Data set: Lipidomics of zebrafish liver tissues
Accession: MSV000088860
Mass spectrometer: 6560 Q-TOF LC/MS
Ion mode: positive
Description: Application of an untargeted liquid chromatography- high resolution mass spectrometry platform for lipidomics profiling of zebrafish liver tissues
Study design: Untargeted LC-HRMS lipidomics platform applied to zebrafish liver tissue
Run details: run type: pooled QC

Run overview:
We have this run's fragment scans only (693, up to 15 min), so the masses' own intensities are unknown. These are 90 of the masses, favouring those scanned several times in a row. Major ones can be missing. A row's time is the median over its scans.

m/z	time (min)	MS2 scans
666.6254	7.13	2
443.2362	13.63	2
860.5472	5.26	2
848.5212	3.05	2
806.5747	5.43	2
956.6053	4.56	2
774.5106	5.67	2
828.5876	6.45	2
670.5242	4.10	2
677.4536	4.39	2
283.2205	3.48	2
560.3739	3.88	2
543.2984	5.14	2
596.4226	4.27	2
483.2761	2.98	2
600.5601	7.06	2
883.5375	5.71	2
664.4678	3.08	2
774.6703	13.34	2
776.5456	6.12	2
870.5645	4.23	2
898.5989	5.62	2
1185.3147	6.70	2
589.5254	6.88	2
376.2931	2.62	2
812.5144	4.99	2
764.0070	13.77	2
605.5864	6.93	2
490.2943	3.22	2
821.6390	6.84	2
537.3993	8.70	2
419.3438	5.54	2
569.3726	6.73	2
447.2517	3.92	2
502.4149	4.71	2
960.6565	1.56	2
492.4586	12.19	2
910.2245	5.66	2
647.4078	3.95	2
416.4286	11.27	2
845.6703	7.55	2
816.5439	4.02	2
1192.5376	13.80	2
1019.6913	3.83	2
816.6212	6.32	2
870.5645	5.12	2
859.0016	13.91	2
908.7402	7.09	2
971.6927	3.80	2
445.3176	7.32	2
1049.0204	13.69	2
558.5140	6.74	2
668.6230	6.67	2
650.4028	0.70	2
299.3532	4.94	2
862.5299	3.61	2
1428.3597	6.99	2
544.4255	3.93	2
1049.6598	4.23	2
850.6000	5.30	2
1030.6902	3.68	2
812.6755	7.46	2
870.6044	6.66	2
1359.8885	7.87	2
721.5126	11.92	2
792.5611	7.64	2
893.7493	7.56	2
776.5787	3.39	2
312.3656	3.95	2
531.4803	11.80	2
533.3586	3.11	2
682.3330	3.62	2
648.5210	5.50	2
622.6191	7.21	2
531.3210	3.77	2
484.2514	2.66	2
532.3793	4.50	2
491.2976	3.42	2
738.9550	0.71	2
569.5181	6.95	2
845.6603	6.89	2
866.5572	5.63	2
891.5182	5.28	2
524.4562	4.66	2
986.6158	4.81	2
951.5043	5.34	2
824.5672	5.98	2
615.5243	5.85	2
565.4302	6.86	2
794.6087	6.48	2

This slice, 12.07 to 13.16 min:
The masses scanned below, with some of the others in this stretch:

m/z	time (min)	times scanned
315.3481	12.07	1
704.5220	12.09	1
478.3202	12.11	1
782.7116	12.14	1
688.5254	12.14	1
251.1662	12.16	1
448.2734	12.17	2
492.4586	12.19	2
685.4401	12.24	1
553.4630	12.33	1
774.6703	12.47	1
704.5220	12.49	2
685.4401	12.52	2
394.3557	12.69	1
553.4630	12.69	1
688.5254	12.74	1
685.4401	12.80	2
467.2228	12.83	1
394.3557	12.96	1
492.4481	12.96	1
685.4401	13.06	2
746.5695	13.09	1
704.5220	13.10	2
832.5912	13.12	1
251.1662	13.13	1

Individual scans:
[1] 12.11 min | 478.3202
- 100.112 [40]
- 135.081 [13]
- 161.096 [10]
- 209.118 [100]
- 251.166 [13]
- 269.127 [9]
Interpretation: Composition C27H44NO6+; not identified further. Class: Benzene and substituted derivatives. This scan alone may not settle the call.
Peaks:
135.081 C9H11O+
161.096 C11H13O+
209.118 C12H17O3+
251.166 C18H21N+•

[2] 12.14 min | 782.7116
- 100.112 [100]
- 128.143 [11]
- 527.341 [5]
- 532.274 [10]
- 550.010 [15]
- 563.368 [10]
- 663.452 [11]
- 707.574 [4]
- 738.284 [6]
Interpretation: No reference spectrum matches. Formula: undetermined. Low-mass fragments fit 128.143 C8H18N+, 100.112 C6H14N+.

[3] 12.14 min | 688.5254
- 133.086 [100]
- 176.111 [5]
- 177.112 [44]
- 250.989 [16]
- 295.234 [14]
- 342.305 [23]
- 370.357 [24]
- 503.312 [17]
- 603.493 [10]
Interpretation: C34H74NO12+; most likely C34H70O12 as [M+NH4]+. No structure assigned.
Structure candidates for C34H70O12 [M+NH4]+, most likely first:
0.43 CCCCCCCCCCCCOCCOCCOCCOCCOCCOCCOCCOCCOCCOCCOCCO
0.12 CCCCCCCCCOCCOCCOCCOCCOCCOCCOCCOCCOCCOCCOCCOCCC
0.06 CCCCCCCCOCCOCCOCCOCCOCCOCCOCCOCCOCCOCCOCCOCCCC
0.39 none of these
Peaks:
133.086 C6H13O3+
177.112 C8H17O4+
370.357 C27H46+•

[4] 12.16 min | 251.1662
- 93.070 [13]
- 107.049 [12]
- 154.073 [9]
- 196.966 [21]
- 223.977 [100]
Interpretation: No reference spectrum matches. Formula: undetermined. Low-mass fragments fit 107.049 C7H7O+, 93.070 C7H9+.

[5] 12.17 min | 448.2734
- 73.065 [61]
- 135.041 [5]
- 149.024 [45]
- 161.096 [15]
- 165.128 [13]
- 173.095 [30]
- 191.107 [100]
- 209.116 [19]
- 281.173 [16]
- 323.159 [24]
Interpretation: Tentative composition C25H38NO6+.
Structure candidates for C25H34O6 [M+NH4]+, most likely first:
0.14 Budesonide, CCCC1OC2CC3C4CCC5=CC(=O)C=CC5(C)C4C(O)CC3(C)C2(C(=O)CO)O1
0.86 none of these
Peaks:
73.065 C4H9O+
161.096 C11H13O+
165.128 C11H17O+
173.095 C12H13O+
191.107 C12H15O2+
209.116 C12H17O3+
281.173 C16H25O4+

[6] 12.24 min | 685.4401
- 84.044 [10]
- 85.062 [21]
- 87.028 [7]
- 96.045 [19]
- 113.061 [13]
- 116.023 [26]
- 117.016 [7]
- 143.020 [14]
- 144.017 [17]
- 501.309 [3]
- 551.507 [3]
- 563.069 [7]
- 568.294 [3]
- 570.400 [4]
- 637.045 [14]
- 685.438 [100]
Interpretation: Tentative composition C42H63NaO4P+. This ion alone may not settle the call.

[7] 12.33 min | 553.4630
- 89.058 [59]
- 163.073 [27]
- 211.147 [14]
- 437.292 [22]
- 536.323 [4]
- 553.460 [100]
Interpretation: Tentative composition C35H62NaO3+. This ion alone may not settle the call.

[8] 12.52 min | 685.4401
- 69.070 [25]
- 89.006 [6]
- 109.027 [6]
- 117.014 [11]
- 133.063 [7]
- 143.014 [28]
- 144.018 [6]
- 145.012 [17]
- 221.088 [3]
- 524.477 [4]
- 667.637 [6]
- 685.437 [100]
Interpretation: Tentative composition C42H63NaO4P+. This ion alone may not settle the call.

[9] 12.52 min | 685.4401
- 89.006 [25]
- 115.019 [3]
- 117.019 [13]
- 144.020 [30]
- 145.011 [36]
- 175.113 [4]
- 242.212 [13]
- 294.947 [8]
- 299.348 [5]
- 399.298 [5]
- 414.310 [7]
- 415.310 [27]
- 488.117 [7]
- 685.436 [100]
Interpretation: Tentative composition C42H63NaO4P+. This ion alone may not settle the call.

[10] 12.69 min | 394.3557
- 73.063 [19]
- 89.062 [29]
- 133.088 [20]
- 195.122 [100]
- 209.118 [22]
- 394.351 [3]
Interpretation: C21H48NO5+; most likely C21H44O5 as [M+NH4]+. No structure assigned.
Structure candidates for C21H44O5 [M+NH4]+, most likely first:
0.30 2-[2-[2-(2-tridecoxyethoxy)ethoxy]ethoxy]ethanol, CCCCCCCCCCCCCOCCOCCOCCOCCO
0.70 none of these
Peaks:
195.122 C8H19O5+
394.351 C21H48NO5+ (precursor)

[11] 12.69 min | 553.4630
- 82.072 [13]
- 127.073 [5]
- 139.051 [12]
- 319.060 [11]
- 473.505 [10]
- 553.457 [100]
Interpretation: Composition C35H62NaO3+; not identified further. This ion alone may not settle the call.

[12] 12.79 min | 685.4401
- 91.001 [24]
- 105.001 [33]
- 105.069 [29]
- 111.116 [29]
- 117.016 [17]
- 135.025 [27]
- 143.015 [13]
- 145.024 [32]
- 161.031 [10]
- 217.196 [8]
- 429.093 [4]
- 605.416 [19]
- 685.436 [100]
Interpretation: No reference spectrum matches. Formula: undetermined. Low-mass fragments fit 111.116 C8H15+, 105.069 C8H9+.

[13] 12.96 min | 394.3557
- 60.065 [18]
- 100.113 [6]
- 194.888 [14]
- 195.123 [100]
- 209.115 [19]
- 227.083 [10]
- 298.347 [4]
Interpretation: Tentative composition C21H48NO5+.
Structure candidates for C21H44O5 [M+NH4]+, most likely first:
0.43 2-[2-[2-(2-tridecoxyethoxy)ethoxy]ethoxy]ethanol, CCCCCCCCCCCCCOCCOCCOCCOCCO
0.57 none of these
Peaks:
195.123 C8H19O5+
298.347 C20H44N+ loss of CH4O5

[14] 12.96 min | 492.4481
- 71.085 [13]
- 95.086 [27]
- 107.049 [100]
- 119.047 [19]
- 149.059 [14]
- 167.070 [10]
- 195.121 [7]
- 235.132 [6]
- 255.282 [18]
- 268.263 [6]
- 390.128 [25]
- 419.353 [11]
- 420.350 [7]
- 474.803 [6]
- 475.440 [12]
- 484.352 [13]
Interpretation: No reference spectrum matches. Ranked ion formulas (unconfirmed): C31H58NO3+ 0.13. Low-mass fragments fit 95.086 C7H11+, 71.085 C5H11+.

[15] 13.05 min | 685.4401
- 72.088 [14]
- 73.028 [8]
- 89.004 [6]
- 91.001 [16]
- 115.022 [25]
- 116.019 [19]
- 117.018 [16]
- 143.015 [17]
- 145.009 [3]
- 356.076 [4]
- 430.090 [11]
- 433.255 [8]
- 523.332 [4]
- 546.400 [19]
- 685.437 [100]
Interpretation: Tentative composition C42H63NaO4P+. This ion alone may not settle the call.

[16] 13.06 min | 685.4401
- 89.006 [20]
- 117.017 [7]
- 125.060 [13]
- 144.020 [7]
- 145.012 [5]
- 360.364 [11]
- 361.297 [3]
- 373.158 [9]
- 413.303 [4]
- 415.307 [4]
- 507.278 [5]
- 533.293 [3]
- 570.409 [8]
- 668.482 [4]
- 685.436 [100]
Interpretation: Tentative composition C42H63NaO4P+. This ion alone may not settle the call.

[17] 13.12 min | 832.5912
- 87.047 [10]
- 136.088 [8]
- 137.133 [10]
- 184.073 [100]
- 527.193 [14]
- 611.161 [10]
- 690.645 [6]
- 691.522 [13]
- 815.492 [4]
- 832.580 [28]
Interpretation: Level 3: PC 40:7 | C48H82NO8P | [M+H]+. Sum composition; the individual chains are not resolved.
Peaks:
137.133 C10H17+
184.073 C5H15NO4P+
832.580 C48H83NO8P+ (precursor)

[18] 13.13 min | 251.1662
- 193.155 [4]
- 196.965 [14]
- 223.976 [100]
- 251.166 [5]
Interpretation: Tentative composition C15H23O3+. Possibly formed in the source. Some main peaks are unassigned, so the spectrum may be mixed.

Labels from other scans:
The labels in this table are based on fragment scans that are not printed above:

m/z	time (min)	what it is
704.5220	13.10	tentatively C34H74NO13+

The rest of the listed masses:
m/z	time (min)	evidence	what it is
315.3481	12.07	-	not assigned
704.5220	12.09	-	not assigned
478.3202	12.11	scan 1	probably C27H44NO6+
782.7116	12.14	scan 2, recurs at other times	not assigned (perhaps background, or a peak's tail)
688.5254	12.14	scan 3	probably C34H70O12 [M+NH4]+
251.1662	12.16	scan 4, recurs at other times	not assigned (perhaps background, or a peak's tail)
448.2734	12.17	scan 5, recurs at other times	tentatively C25H38NO6+ (perhaps background, or a peak's tail)
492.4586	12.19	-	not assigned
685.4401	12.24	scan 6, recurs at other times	tentatively C42H63NaO4P+ (perhaps background, or a peak's tail)
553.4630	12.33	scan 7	tentatively C35H62NaO3+
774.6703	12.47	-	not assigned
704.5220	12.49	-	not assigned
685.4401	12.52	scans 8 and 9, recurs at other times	tentatively C42H63NaO4P+ (perhaps background, or a peak's tail)
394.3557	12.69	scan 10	probably C21H44O5 [M+NH4]+
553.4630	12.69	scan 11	probably C35H62NaO3+
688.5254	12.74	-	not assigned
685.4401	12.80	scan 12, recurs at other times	not assigned (perhaps background, or a peak's tail)
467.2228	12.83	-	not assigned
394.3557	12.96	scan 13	tentatively C21H48NO5+
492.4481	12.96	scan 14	not assigned
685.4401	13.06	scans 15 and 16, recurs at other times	tentatively C42H63NaO4P+ (perhaps background, or a peak's tail)
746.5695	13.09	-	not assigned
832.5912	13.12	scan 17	PC 40:7, C48H82NO8P [M+H]+
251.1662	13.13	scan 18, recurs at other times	tentatively C15H23O3+ (the spectrum may be mixed) (perhaps background, or a peak's tail)